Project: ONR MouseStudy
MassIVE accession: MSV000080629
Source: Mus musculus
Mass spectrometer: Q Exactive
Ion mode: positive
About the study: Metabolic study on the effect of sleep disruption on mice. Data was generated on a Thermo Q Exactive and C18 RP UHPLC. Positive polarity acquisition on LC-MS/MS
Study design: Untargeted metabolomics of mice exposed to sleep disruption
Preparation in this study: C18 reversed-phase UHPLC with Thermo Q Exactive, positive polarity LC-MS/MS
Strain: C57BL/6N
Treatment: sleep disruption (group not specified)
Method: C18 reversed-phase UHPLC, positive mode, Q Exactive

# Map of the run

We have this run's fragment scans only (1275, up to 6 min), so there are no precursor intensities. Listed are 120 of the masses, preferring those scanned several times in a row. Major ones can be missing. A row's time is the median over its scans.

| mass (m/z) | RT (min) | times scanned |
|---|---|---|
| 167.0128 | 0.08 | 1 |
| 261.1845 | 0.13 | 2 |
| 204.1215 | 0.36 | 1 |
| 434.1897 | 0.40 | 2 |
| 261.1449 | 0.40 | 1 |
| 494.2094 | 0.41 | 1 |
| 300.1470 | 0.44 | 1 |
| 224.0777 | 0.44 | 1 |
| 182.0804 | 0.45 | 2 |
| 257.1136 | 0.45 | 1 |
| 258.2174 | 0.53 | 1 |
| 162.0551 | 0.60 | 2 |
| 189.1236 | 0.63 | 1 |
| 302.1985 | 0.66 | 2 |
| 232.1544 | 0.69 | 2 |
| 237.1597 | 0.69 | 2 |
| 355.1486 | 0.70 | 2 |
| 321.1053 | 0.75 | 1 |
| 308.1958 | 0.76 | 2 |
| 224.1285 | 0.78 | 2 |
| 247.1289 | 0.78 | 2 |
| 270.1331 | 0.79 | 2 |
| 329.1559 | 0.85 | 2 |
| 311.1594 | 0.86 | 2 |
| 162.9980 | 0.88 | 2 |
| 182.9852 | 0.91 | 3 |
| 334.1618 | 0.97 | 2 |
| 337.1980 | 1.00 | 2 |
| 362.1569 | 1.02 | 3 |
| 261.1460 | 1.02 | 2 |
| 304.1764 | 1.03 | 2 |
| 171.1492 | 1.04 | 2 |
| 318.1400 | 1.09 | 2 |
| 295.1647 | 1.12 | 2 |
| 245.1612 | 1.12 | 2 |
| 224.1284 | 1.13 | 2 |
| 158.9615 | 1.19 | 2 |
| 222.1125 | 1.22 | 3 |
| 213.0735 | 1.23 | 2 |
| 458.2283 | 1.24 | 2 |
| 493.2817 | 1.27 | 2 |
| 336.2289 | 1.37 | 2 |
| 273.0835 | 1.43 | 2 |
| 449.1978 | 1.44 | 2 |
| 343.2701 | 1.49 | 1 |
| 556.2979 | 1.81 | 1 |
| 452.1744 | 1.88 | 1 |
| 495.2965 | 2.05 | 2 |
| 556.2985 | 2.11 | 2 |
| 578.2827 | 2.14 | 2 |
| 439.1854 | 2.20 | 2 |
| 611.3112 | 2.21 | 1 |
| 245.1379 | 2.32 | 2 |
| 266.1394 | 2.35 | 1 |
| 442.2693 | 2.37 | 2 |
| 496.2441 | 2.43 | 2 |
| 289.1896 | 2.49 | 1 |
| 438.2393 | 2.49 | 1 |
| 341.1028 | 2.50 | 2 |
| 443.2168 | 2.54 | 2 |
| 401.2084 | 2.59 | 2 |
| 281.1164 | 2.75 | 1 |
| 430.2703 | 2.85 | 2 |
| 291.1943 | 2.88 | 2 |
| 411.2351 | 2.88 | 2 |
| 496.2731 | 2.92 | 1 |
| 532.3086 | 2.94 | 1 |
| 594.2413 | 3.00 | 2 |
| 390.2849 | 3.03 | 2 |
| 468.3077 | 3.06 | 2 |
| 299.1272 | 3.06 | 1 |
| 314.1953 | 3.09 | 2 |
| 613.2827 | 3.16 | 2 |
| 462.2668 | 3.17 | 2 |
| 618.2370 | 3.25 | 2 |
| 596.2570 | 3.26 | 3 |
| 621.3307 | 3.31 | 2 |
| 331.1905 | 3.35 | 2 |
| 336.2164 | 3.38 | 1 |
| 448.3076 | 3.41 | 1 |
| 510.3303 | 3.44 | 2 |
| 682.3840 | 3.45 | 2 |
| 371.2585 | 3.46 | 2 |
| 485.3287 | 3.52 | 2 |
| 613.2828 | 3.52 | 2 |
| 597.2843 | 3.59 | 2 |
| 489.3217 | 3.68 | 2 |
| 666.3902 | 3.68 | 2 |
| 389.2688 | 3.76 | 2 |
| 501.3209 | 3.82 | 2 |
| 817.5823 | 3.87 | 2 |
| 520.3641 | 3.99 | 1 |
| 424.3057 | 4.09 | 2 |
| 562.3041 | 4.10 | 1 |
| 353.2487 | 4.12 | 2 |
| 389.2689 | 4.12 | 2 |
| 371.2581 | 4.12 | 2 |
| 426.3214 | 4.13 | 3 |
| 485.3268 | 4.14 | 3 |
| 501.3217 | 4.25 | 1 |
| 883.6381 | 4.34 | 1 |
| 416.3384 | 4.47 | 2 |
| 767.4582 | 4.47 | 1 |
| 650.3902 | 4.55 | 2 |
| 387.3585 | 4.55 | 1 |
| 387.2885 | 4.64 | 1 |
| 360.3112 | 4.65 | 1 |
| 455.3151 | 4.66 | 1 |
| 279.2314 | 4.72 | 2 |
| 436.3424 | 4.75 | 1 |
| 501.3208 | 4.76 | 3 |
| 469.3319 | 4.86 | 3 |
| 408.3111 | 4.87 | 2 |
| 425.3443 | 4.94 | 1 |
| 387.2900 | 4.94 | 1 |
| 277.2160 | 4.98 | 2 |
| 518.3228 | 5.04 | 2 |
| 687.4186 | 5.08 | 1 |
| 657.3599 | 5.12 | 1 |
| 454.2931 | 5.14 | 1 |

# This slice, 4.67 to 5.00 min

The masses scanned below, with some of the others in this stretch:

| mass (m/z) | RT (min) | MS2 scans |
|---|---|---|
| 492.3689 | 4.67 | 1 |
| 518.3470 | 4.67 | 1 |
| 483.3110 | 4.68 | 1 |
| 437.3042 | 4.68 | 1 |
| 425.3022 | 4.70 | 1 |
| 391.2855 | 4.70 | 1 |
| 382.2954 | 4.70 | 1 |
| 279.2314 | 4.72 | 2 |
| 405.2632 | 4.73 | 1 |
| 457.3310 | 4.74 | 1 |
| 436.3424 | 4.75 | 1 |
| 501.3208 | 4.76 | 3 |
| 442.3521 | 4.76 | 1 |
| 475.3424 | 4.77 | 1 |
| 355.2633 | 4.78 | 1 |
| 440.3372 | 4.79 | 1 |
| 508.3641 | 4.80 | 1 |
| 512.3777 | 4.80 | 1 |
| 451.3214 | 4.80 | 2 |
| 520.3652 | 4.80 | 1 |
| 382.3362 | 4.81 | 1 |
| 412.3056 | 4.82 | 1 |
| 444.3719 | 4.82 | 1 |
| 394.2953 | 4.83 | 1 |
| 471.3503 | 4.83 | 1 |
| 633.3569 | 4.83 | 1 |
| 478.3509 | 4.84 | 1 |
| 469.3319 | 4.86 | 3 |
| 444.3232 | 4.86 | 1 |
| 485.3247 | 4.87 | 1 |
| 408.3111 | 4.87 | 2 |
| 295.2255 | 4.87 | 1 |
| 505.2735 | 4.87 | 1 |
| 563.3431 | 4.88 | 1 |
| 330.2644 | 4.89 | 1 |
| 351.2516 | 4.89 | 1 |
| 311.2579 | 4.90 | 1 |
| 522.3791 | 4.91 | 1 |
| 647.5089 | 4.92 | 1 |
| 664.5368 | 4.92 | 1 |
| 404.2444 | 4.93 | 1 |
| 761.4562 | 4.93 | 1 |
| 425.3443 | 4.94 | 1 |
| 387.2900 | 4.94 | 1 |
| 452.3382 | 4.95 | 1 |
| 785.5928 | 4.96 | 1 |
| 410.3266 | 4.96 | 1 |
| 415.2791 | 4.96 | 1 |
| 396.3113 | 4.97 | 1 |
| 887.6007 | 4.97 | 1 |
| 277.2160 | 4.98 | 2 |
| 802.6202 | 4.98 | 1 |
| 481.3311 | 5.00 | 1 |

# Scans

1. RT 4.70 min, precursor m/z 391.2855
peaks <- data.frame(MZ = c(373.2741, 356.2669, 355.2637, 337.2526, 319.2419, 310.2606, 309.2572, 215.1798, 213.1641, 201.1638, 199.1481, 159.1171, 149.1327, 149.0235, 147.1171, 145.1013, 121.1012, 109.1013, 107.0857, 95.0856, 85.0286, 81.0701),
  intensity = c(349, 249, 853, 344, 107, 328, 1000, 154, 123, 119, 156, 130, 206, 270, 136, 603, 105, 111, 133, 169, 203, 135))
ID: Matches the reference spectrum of 12-Ketolithocholic acid. Formula C24H38O4, ion [M+H]+, structure CC(CCC(=O)O)C1CCC2C3CCC4CC(O)CCC4(C)C3CC(=O)C12C. Compound class: Lipids and lipid-like molecules / Steroids and steroid derivatives.
Annotated peaks: 81.0701 C6H9+; 95.0856 C7H11+; 107.0857 C8H11+; 109.1013 C8H13+; 145.1013 C11H13+; 147.1171 C11H15+; 149.1327 C11H17+; 159.1171 C12H15+; 199.1481 C15H19+; 201.1638 C15H21+; 213.1641 C16H21+; 215.1798 C16H23+; 309.2572 C23H33+; 319.2419 C24H31+; 337.2526 C24H33O+ (loss of 3 H2O); 355.2637 C24H35O2+ (loss of 2 H2O); 373.2741 C24H37O3+ (loss of H2O)

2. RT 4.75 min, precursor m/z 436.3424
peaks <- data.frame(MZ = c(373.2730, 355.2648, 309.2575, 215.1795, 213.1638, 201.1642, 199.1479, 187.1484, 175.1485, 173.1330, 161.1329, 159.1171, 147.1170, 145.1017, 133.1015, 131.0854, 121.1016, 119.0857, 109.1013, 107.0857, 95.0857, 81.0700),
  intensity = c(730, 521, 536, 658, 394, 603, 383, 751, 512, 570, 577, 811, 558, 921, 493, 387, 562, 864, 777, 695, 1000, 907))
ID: Ion C26H46NO4+, likely [M+NH4]+ of C26H42O4; structure open. A better scan would help confirm this.
Annotated peaks: 81.0700 C6H9+; 95.0857 C7H11+; 107.0857 C8H11+; 109.1013 C8H13+; 119.0857 C9H11+; 131.0854 C10H11+; 145.1017 C11H13+; 147.1170 C11H15+; 159.1171 C12H15+; 161.1329 C12H17+; 173.1330 C13H17+; 175.1485 C13H19+; 187.1484 C14H19+; 199.1479 C15H19+; 201.1642 C15H21+; 213.1638 C16H21+; 215.1795 C16H23+; 309.2575 C23H33+; 355.2648 C24H35O2+; 373.2730 C24H37O3+

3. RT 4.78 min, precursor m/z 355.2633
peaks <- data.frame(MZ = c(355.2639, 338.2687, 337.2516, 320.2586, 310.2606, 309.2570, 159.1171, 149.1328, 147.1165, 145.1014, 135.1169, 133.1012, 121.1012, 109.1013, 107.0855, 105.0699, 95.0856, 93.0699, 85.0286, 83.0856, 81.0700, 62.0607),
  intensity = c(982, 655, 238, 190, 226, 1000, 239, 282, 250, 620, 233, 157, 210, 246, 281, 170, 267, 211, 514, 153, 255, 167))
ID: Elutes with scan 1, and together they fit one molecule, C24H38O4, as [M+H]+ there and [M+H-2H2O]+ here. Tentatively 12-Ketolithocholic acid, CC(CCC(=O)O)C1CCC2C3CCC4CC(O)CCC4(C)C3CC(=O)C12C (C24H38O4, [M+H-2H2O]+). Likely class: Steroids and steroid derivatives.
Chance of each structure for C24H38O4 [M+H-2H2O]+: 12-Ketolithocholic acid, CC(CCC(=O)O)C1CCC2C3CCC4CC(O)CCC4(C)C3CC(=O)C12C, p=68%; none of these, p=32%
Annotated peaks: 81.0700 C6H9+; 83.0856 C6H11+; 85.0286 C4H5O2+; 93.0699 C7H9+; 95.0856 C7H11+; 105.0699 C8H9+; 107.0855 C8H11+; 109.1013 C8H13+; 135.1169 C10H15+; 145.1014 C11H13+; 147.1165 C11H15+; 149.1328 C11H17+; 159.1171 C12H15+; 309.2570 C23H33+ (loss of CH2O2); 337.2516 C24H33O+ (loss of H2O); 355.2639 precursor

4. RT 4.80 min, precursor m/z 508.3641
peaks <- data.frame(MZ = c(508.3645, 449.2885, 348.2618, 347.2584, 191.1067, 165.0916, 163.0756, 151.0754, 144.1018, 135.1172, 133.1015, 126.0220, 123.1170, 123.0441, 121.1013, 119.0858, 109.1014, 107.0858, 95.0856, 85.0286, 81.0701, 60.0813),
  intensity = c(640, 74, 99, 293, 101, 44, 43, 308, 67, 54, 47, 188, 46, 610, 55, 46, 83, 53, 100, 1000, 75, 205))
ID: [M+H]+ of CAR 22:4;O2, C29H49NO6 (rule-based lipid annotation). The places of the oxygens and of any double bond are not determined.
Annotated peaks: 60.0813 C3H10N+; 81.0701 C6H9+; 85.0286 C4H5O2+; 95.0856 C7H11+; 107.0858 C8H11+; 109.1014 C8H13+; 119.0858 C9H11+; 123.0441 C7H7O2+; 123.1170 C9H15+; 135.1172 C10H15+; 144.1018 C7H14NO2+; 151.0754 C9H11O2+; 163.0756 C10H11O2+; 165.0916 C10H13O2+; 191.1067 C12H15O2+; 347.2584 C22H35O3+; 449.2885 C26H41O6+ (loss of C3H9N); 508.3645 precursor

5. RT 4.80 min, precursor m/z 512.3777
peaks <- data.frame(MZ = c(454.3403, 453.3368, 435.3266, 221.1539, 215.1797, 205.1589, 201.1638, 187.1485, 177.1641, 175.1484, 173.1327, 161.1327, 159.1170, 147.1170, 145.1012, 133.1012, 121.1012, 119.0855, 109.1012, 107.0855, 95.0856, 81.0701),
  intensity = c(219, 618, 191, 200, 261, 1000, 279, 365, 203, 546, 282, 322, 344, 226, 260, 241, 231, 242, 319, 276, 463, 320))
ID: Fragments with one fitting formula: 173.1327 C13H17+, 161.1327 C12H17+, 159.1170 C12H15+, 147.1170 C11H15+, 145.1012 C11H13+, 119.0855 C9H11+, 109.1012 C8H13+, 107.0855 C8H11+, 95.0856 C7H11+, 81.0701 C6H9+. No formula scored well. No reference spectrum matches.

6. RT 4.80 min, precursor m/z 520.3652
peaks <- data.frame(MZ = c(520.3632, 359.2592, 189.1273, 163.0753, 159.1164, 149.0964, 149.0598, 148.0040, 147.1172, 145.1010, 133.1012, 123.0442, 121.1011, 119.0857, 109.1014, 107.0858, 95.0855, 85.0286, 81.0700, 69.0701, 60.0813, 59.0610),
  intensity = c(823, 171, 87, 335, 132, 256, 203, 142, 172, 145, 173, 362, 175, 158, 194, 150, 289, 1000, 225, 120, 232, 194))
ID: Ion C30H50NO6+, likely [M+H]+ of C30H49NO6; structure open.
Chance of each structure for C30H49NO6 [M+H]+: C[N+](C)(C)CC(CC(=O)[O-])OC(=O)CCCCCC=CCCCCCCCCCc1cc(O)cc(O)c1 (in silico), p=18%; none of these, p=82%
Annotated peaks: 60.0813 C3H10N+; 69.0701 C5H9+; 81.0700 C6H9+; 85.0286 C4H5O2+; 95.0855 C7H11+; 107.0858 C8H11+; 109.1014 C8H13+; 119.0857 C9H11+; 123.0442 C7H7O2+; 145.1010 C11H13+; 147.1172 C11H15+; 149.0598 C9H9O2+; 149.0964 C10H13O+; 159.1164 C12H15+; 163.0753 C10H11O2+; 189.1273 C13H17O+; 359.2592 C23H35O3+; 520.3632 precursor

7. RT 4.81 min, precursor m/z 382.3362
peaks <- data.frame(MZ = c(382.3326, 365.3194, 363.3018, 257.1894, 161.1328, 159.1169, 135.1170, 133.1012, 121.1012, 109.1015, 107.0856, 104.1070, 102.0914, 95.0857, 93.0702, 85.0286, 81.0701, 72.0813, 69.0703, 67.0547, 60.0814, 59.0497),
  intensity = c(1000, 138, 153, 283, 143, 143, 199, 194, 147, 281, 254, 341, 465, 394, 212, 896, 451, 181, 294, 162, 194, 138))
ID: Fragments with one fitting formula: 161.1328 C12H17+, 159.1169 C12H15+, 135.1170 C10H15+, 109.1015 C8H13+, 107.0856 C8H11+, 104.1070 C5H14NO+, 95.0857 C7H11+, 93.0702 C7H9+, 85.0286 C4H5O2+, 81.0701 C6H9+, 72.0813 C4H10N+, 69.0703 C5H9+, 67.0547 C5H7+, 60.0814 C3H10N+, 59.0497 C3H7O+. Commonly read as 104.1070 (choline), 85.0286 (the acylcarnitine marker), though other structures fit. No formula scored well. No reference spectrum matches.

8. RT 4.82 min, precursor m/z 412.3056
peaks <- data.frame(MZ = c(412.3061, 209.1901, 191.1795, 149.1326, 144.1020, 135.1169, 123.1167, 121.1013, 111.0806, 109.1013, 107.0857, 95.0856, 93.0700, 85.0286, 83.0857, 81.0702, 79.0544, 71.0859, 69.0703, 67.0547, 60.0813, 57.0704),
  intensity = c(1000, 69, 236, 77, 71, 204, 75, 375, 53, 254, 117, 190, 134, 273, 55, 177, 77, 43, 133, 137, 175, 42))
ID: Level 3: CAR 16:2;O | C23H41NO5 | [M+H]+.
Annotated peaks: 57.0704 C4H9+; 60.0813 C3H10N+; 67.0547 C5H7+; 69.0703 C5H9+; 71.0859 C5H11+; 79.0544 C6H7+; 81.0702 C6H9+; 83.0857 C6H11+; 85.0286 C4H5O2+; 93.0700 C7H9+; 95.0856 C7H11+; 107.0857 C8H11+; 109.1013 C8H13+; 111.0806 C7H11O+; 123.1167 C9H15+; 135.1169 C10H15+; 144.1020 C7H14NO2+; 149.1326 C11H17+; 191.1795 C14H23+; 209.1901 C14H25O+; 412.3061 precursor

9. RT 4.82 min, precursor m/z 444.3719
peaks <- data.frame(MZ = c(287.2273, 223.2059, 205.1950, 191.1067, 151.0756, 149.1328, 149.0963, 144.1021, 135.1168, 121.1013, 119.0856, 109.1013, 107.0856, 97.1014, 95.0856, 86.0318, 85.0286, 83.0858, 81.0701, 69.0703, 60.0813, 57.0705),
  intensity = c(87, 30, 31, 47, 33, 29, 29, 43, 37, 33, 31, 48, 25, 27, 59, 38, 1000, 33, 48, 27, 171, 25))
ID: Tentatively the lipid CAR 18:0;O (C25H49NO5, [M+H]+).
Annotated peaks: 60.0813 C3H10N+; 81.0701 C6H9+; 85.0286 C4H5O2+; 95.0856 C7H11+; 109.1013 C8H13+; 144.1021 C7H14NO2+; 191.1067 C12H15O2+

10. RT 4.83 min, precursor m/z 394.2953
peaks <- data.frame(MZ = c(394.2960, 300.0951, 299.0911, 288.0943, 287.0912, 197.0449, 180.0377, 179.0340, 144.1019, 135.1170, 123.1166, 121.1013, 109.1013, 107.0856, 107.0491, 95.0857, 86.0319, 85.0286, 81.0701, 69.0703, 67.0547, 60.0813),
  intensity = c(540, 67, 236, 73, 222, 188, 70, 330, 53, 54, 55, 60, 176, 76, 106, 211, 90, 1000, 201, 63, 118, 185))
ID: Composition C23H40NO4+; not identified further. Likely class: Fatty Acyls.
Annotated peaks: 60.0813 C3H10N+; 67.0547 C5H7+; 69.0703 C5H9+; 81.0701 C6H9+; 85.0286 C4H5O2+; 95.0857 C7H11+; 107.0491 C7H7O+; 107.0856 C8H11+; 109.1013 C8H13+; 123.1166 C9H15+; 135.1170 C10H15+; 144.1019 C7H14NO2+; 179.0340 C9H7O4+; 394.2960 precursor

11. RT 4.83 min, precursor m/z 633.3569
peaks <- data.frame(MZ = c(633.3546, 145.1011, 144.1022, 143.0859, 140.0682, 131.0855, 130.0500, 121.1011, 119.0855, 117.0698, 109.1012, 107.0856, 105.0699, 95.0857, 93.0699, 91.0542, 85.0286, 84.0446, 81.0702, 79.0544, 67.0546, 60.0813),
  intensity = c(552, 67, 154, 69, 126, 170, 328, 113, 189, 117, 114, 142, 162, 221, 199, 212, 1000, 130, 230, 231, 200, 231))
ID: Fragments with one fitting formula: 145.1011 C11H13+, 143.0859 C11H11+, 131.0855 C10H11+, 130.0500 C5H8NO3+, 119.0855 C9H11+, 117.0698 C9H9+, 109.1012 C8H13+, 107.0856 C8H11+, 105.0699 C8H9+, 95.0857 C7H11+, 93.0699 C7H9+, 91.0542 C7H7+, 85.0286 C4H5O2+, 84.0446 C4H6NO+, 81.0702 C6H9+, 79.0544 C6H7+, 67.0546 C5H7+, 60.0813 C3H10N+. Commonly read as 91.0542 (benzyl or tropylium), 85.0286 (the acylcarnitine marker), though other structures fit. No formula scored well. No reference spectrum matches.

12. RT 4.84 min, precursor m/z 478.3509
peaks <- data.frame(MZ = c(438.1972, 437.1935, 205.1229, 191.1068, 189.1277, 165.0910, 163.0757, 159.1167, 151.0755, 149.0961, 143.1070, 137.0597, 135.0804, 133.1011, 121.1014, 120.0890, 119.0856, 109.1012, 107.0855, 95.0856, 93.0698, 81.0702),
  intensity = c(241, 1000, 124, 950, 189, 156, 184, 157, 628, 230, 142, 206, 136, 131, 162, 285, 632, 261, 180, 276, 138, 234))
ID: Ion C28H48NO5+, likely [M+NH4]+ of C28H44O5; structure open. Likely class: Prenol lipids.
Annotated peaks: 81.0702 C6H9+; 93.0698 C7H9+; 95.0856 C7H11+; 107.0855 C8H11+; 109.1012 C8H13+; 119.0856 C9H11+; 135.0804 C9H11O+; 137.0597 C8H9O2+; 143.1070 C8H15O2+; 149.0961 C10H13O+; 151.0755 C9H11O2+; 159.1167 C12H15+; 163.0757 C10H11O2+; 165.0910 C10H13O2+; 189.1277 C13H17O+; 191.1068 C12H15O2+; 205.1229 C13H17O2+

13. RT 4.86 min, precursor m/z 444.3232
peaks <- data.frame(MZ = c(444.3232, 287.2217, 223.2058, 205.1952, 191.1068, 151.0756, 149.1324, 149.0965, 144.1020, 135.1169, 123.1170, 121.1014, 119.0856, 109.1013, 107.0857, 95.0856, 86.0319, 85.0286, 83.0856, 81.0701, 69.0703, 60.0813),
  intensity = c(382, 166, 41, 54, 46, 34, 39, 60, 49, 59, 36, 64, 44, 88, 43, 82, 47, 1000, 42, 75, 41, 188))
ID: Fragments with one fitting formula: 135.1169 C10H15+, 109.1013 C8H13+, 95.0856 C7H11+, 85.0286 C4H5O2+, 81.0701 C6H9+, 60.0813 C3H10N+. Commonly read as 85.0286 (the acylcarnitine marker), though other structures fit. Candidate ion formulas, none certain: C24H47NO4P+ 0.20; C26H42N3O3+ 0.14. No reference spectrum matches.

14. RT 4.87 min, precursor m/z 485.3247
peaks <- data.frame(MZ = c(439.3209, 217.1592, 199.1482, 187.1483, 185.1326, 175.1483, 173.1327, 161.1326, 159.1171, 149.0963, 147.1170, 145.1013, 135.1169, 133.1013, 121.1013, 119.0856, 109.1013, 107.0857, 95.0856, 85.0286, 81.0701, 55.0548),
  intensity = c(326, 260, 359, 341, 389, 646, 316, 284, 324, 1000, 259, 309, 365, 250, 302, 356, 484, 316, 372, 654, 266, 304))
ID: Ion C30H45O5+, likely [M+H]+ of C30H44O5; structure open. Likely class: Prenol lipids.
Annotated peaks: 55.0548 C4H7+; 81.0701 C6H9+; 85.0286 C4H5O2+; 95.0856 C7H11+; 107.0857 C8H11+; 109.1013 C8H13+; 119.0856 C9H11+; 135.1169 C10H15+; 145.1013 C11H13+; 147.1170 C11H15+; 149.0963 C10H13O+; 159.1171 C12H15+; 161.1326 C12H17+; 173.1327 C13H17+; 175.1483 C13H19+; 185.1326 C14H17+; 187.1483 C14H19+; 199.1482 C15H19+; 217.1592 C15H21O+; 439.3209 C29H43O3+ (loss of CH2O2)

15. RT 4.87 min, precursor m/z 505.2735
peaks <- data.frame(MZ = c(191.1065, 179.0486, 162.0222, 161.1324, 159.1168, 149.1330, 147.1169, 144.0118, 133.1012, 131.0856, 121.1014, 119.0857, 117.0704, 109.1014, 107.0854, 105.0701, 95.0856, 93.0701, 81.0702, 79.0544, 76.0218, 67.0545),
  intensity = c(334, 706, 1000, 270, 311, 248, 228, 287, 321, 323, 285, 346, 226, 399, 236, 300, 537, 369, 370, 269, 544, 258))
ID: Ion formula probably C27H41N2O5S+.
Annotated peaks: 67.0545 C5H7+; 76.0218 C2H6NS+; 79.0544 C6H7+; 81.0702 C6H9+; 93.0701 C7H9+; 95.0856 C7H11+; 105.0701 C8H9+; 107.0854 C8H11+; 109.1014 C8H13+; 117.0704 C9H9+; 119.0857 C9H11+; 131.0856 C10H11+; 144.0118 C5H6NO2S+; 147.1169 C11H15+; 149.1330 C11H17+; 159.1168 C12H15+; 161.1324 C12H17+; 162.0222 C5H8NO3S+; 191.1065 C12H15O2+

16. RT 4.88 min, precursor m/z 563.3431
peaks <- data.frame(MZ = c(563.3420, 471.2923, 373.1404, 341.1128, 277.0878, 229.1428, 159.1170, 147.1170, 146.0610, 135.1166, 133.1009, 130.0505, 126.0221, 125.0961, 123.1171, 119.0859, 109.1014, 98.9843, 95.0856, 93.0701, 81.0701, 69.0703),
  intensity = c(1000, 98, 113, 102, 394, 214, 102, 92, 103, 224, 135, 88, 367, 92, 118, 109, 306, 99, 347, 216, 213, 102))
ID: Fragments with one fitting formula: 159.1170 C12H15+, 147.1170 C11H15+, 135.1166 C10H15+, 130.0505 C5H8NO3+, 123.1171 C9H15+, 119.0859 C9H11+, 109.1014 C8H13+, 95.0856 C7H11+, 93.0701 C7H9+, 81.0701 C6H9+, 69.0703 C5H9+. No formula scored well. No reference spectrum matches.

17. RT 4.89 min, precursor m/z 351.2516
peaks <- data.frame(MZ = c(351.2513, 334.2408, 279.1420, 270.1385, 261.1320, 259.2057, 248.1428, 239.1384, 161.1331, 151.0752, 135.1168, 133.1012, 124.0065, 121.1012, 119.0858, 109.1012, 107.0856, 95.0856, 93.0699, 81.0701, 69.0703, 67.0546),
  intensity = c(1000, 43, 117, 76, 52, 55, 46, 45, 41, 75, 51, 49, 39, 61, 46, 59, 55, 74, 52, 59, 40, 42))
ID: Ion formula probably C21H35O4+. A better scan would help confirm this.
Annotated peaks: 67.0546 C5H7+; 69.0703 C5H9+; 81.0701 C6H9+; 93.0699 C7H9+; 95.0856 C7H11+; 107.0856 C8H11+; 109.1012 C8H13+; 119.0858 C9H11+; 135.1168 C10H15+; 151.0752 C9H11O2+; 161.1331 C12H17+; 259.2057 C18H27O+ (loss of C3H8O3); 351.2513 precursor

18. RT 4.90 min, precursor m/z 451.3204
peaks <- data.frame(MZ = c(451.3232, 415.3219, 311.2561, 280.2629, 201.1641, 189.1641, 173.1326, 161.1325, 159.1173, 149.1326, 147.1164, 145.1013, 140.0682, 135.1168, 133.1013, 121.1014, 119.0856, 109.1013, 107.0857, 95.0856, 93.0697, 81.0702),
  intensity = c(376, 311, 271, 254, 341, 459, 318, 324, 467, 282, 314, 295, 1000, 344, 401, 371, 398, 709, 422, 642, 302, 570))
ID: Composition C30H43O3+; not identified further.
Annotated peaks: 81.0702 C6H9+; 93.0697 C7H9+; 95.0856 C7H11+; 107.0857 C8H11+; 109.1013 C8H13+; 119.0856 C9H11+; 135.1168 C10H15+; 145.1013 C11H13+; 147.1164 C11H15+; 149.1326 C11H17+; 159.1173 C12H15+; 161.1325 C12H17+; 173.1326 C13H17+; 189.1641 C14H21+; 201.1641 C15H21+; 451.3232 precursor

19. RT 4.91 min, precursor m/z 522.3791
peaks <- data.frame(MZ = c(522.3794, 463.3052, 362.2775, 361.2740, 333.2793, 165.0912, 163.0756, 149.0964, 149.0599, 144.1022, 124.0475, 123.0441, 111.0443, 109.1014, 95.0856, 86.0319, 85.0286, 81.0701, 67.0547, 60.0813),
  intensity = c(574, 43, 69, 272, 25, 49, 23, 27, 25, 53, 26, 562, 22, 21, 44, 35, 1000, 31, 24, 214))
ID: Ion C30H52NO6+, likely [M+H]+ of C30H51NO6; structure open.
Chance of each structure for C30H51NO6 [M+H]+: C[N+](C)(C)CC(CC(=O)[O-])OC(=O)CCCCCCCCCCCCCCCCc1cc(O)cc(O)c1 (in silico), p=18%; CC(CCCCCCCCCCCCCCc1cc(O)cc(O)c1)C(=O)OC(CC(=O)[O-])C[N+](C)(C)C (in silico), p=3%; none of these, p=79%
Annotated peaks: 60.0813 C3H10N+; 85.0286 C4H5O2+; 95.0856 C7H11+; 123.0441 C7H7O2+; 144.1022 C7H14NO2+; 165.0912 C10H13O2+; 361.2740 C23H37O3+; 463.3052 C27H43O6+ (loss of C3H9N); 522.3794 precursor

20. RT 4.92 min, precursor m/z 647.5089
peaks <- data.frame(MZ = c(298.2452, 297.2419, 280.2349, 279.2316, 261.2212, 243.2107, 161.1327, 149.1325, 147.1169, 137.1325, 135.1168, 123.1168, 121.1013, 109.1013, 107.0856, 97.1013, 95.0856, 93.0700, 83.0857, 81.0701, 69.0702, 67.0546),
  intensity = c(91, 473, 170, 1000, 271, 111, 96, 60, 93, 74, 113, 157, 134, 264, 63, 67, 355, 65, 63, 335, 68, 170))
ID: Composition C36H71O9+; not identified further. Another ion of the same compound would help confirm this.
Annotated peaks: 67.0546 C5H7+; 69.0702 C5H9+; 81.0701 C6H9+; 83.0857 C6H11+; 93.0700 C7H9+; 95.0856 C7H11+; 97.1013 C7H13+; 107.0856 C8H11+; 109.1013 C8H13+; 123.1168 C9H15+; 135.1168 C10H15+; 137.1325 C10H17+; 147.1169 C11H15+; 149.1325 C11H17+; 161.1327 C12H17+; 243.2107 C18H27+; 261.2212 C18H29O+; 279.2316 C18H31O2+; 297.2419 C18H33O3+

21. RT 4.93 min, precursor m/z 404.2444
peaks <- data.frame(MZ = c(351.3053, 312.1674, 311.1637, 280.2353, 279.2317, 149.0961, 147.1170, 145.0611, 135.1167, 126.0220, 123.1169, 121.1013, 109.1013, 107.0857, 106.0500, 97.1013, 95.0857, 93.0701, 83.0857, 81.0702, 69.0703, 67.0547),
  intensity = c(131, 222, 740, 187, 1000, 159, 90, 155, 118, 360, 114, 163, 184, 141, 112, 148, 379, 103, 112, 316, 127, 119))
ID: Fragments with one fitting formula: 147.1170 C11H15+, 135.1167 C10H15+, 123.1169 C9H15+, 109.1013 C8H13+, 107.0857 C8H11+, 106.0500 C3H8NO3+, 97.1013 C7H13+, 95.0857 C7H11+, 93.0701 C7H9+, 83.0857 C6H11+, 81.0702 C6H9+, 69.0703 C5H9+, 67.0547 C5H7+. No formula scored well. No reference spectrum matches.

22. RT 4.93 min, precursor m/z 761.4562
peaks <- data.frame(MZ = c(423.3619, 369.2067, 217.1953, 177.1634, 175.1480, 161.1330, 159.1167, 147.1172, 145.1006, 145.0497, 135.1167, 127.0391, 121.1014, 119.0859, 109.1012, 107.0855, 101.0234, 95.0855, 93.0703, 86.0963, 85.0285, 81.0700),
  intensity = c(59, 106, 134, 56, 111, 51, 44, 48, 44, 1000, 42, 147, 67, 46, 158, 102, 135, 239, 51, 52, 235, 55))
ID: Fragments with one fitting formula: 161.1330 C12H17+, 109.1012 C8H13+, 107.0855 C8H11+, 101.0234 C4H5O3+, 95.0855 C7H11+, 93.0703 C7H9+, 86.0963 C5H12N+, 85.0285 C4H5O2+, 81.0700 C6H9+. No formula scored well. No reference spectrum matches.

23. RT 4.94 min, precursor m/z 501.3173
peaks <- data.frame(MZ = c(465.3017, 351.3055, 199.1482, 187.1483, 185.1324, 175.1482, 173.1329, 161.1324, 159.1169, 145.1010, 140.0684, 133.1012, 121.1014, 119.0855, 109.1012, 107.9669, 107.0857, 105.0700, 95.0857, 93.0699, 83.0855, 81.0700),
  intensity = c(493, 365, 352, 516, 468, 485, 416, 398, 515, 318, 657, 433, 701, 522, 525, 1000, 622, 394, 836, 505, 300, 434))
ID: Ion formula probably C30H45O6+. A better scan would help confirm this.
Annotated peaks: 81.0700 C6H9+; 83.0855 C6H11+; 93.0699 C7H9+; 95.0857 C7H11+; 105.0700 C8H9+; 107.0857 C8H11+; 109.1012 C8H13+; 119.0855 C9H11+; 145.1010 C11H13+; 159.1169 C12H15+; 161.1324 C12H17+; 173.1329 C13H17+; 175.1482 C13H19+; 185.1324 C14H17+; 187.1483 C14H19+; 199.1482 C15H19+; 351.3055 C26H39+; 465.3017 C30H41O4+ (loss of 2 H2O)

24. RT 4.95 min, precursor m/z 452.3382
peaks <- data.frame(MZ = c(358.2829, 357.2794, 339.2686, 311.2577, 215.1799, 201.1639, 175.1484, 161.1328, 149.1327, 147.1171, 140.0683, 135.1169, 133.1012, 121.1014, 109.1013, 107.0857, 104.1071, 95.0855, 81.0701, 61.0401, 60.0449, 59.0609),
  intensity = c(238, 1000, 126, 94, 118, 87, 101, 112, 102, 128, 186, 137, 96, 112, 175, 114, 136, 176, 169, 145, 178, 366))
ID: Ion formula probably C26H46NO5+.
Chance of each structure for C26H42O5 [M+NH4]+: CC(=O)OC1CC2CC(O)CCC2(C)C2CCC3(C)C(C(C)CCC(=O)O)CCC3C12, p=20%; CC(=O)OC1CCC2(C)C(CCC3C2CC(O)C2(C)C(C(C)CCC(=O)O)CCC32)C1, p=12%; CC(=O)OC1CCC2(C)C(C1)CC(O)C1C2CCC2(C)C(C(C)CCC(=O)O)CCC12, p=8%; CC(=O)OC1CCC2(C)C3CCC4(C)C(C(C)CCC(=O)O)CCC4C3CCC2(O)C1, p=5%; none of these, p=55%
Annotated peaks: 81.0701 C6H9+; 95.0855 C7H11+; 107.0857 C8H11+; 109.1013 C8H13+; 135.1169 C10H15+; 147.1171 C11H15+; 149.1327 C11H17+; 161.1328 C12H17+; 175.1484 C13H19+; 201.1639 C15H21+; 215.1799 C16H23+; 311.2577 C19H35O3+; 339.2686 C24H35O+; 357.2794 C24H37O2+

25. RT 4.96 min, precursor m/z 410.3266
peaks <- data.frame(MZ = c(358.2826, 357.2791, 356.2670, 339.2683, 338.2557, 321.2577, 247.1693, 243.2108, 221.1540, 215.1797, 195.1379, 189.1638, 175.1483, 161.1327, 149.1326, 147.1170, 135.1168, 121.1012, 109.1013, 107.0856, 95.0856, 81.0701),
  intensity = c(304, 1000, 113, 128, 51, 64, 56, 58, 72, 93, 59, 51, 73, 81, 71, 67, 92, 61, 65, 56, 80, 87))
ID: C24H40O4, seen as [M+NH4]+. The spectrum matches Deoxycholic acid, CC(CCC(=O)O)C1CCC2C3CCC4CC(O)CCC4(C)C3CC(O)C12C (MSI level 2). The spectrum does not separate it from ChenoDeoxyCholic acid (CC(CCC(=O)O)C1CCC2C3C(O)CC4CC(O)CCC4(C)C3CCC12C). Class: Lipids and lipid-like molecules > Steroids and steroid derivatives.
Annotated peaks: 81.0701 C6H9+; 95.0856 C7H11+; 107.0856 C8H11+; 109.1013 C8H13+; 135.1168 C10H15+; 147.1170 C11H15+; 149.1326 C11H17+; 161.1327 C12H17+; 175.1483 C13H19+; 189.1638 C14H21+; 195.1379 C12H19O2+; 215.1797 C16H23+; 221.1540 C14H21O2+; 321.2577 C24H33+; 339.2683 C24H35O+; 357.2791 C24H37O2+ (loss of 2 H2O + NH3)

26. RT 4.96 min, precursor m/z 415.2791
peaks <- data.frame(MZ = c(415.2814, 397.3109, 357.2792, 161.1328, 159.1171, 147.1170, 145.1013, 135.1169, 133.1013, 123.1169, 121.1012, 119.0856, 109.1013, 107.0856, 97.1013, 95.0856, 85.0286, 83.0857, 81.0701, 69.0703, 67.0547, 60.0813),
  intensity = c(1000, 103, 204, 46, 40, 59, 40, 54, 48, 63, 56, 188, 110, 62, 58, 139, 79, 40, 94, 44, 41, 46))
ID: Elutes with scan 25, and together they fit one molecule, C24H40O4, as [M+NH4]+ there and [M+Na]+ here. Going by this scan only: Likely ChenoDeoxyCholic acid, CC(CCC(=O)O)C1CCC2C3C(O)CC4CC(O)CCC4(C)C3CCC12C or a close isomer (C24H40O4, [M+Na]+). Likely class: Steroids and steroid derivatives.
Annotated peaks: 67.0547 C5H7+; 69.0703 C5H9+; 81.0701 C6H9+; 83.0857 C6H11+; 85.0286 C4H5O2+; 95.0856 C7H11+; 97.1013 C7H13+; 107.0856 C8H11+; 109.1013 C8H13+; 119.0856 C9H11+; 123.1169 C9H15+; 135.1169 C10H15+; 145.1013 C11H13+; 147.1170 C11H15+; 159.1171 C12H15+; 161.1328 C12H17+; 415.2814 precursor

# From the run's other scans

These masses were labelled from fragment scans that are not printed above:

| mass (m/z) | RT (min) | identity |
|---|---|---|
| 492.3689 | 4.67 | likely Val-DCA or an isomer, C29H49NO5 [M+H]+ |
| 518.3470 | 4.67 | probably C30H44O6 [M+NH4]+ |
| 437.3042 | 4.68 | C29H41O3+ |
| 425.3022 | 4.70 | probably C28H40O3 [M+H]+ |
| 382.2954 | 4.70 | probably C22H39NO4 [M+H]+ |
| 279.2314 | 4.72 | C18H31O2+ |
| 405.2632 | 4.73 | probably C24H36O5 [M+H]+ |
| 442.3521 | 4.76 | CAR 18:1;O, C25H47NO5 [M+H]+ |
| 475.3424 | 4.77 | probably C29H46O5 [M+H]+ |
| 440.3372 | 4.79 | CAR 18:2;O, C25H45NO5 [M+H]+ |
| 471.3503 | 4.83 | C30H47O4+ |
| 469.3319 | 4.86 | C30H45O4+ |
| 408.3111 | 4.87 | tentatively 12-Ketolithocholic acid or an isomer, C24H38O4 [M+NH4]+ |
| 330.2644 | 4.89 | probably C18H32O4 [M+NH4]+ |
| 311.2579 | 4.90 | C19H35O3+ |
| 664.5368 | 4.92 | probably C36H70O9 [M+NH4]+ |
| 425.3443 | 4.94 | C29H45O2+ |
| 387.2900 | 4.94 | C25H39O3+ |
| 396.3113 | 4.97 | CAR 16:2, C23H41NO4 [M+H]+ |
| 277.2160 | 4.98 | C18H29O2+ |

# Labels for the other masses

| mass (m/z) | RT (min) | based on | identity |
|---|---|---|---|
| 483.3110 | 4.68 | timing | probably [M+H-H2O]+ of the molecule that gives 518.3470 (C30H44O6) |
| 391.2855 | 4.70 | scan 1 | putatively 12-Ketolithocholic acid, C24H38O4 [M+H]+ |
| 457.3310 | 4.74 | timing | probably [M+H-H2O]+ of the molecule that gives 475.3424 (C29H46O5) |
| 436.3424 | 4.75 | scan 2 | probably C26H42O4 [M+NH4]+ |
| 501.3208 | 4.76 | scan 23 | tentatively C30H45O6+ |
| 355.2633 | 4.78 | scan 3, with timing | probably [M+H-2H2O]+ of the molecule that gives 391.2855 (putatively 12-Ketolithocholic acid) |
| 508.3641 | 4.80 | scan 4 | CAR 22:4;O2, C29H49NO6 [M+H]+ |
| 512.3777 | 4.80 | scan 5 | no label |
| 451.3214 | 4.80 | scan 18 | C30H43O3+ |
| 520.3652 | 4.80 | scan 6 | probably C30H49NO6 [M+H]+ |
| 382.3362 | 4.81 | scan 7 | no label |
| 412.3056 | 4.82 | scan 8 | CAR 16:2;O, C23H41NO5 [M+H]+ |
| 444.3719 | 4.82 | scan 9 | tentatively CAR 18:0;O, C25H49NO5 [M+H]+ |
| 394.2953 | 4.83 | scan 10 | C23H40NO4+ |
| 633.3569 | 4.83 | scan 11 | no label |
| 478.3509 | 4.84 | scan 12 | probably C28H44O5 [M+NH4]+ |
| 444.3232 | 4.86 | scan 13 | no label |
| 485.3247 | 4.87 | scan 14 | probably C30H44O5 [M+H]+ |
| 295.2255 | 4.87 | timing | probably [M+H-H2O]+ of the molecule that gives 330.2644 (C18H32O4) |
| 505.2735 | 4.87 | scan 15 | tentatively C27H41N2O5S+ |
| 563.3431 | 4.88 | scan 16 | no label |
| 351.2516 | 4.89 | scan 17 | tentatively C21H35O4+ |
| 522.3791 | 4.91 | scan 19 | probably C30H51NO6 [M+H]+ |
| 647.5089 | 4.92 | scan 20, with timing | probably [M+H]+ of the molecule that gives 664.5368 (C36H70O9) |
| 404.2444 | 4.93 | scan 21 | no label |
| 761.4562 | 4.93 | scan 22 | no label |
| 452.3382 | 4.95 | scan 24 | tentatively C26H46NO5+ |
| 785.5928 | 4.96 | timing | probably [2M+H]+ of the molecule that gives 410.3266 (putatively Deoxycholic acid or an isomer) |
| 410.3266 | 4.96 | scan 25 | putatively Deoxycholic acid or an isomer, C24H40O4 [M+NH4]+ |
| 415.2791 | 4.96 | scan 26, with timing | likely ChenoDeoxyCholic acid or an isomer, C24H40O4 [M+Na]+, though it may just be [M+Na]+ of the molecule that gives 410.3266 (putatively Deoxycholic acid or an isomer) |
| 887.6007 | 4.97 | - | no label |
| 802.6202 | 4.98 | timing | probably [2M+NH4]+ of the molecule that gives 410.3266 (putatively Deoxycholic acid or an isomer) |
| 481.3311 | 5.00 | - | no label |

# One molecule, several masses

- At 4.67 min, 2 masses probably come from one molecule, C30H44O6: 518.3470 [M+NH4]+ and 483.3110 [M+H-H2O]+.
- At 4.70 min, 2 masses probably come from one molecule, putatively 12-Ketolithocholic acid (C24H38O4): 391.2855 [M+H]+ and 355.2633 [M+H-2H2O]+.
- At 4.77 min, 2 masses probably come from one molecule, C29H46O5: 475.3424 [M+H]+ and 457.3310 [M+H-H2O]+.
- At 4.89 min, 2 masses probably come from one molecule, C18H32O4: 330.2644 [M+NH4]+ and 295.2255 [M+H-H2O]+.
- At 4.92 min, 2 masses probably come from one molecule, C36H70O9: 664.5368 [M+NH4]+ and 647.5089 [M+H]+.
- At 4.96 min, 3 masses probably come from one molecule, putatively Deoxycholic acid or an isomer (C24H40O4): 410.3266 [M+NH4]+, 785.5928 [2M+H]+ and 802.6202 [2M+NH4]+.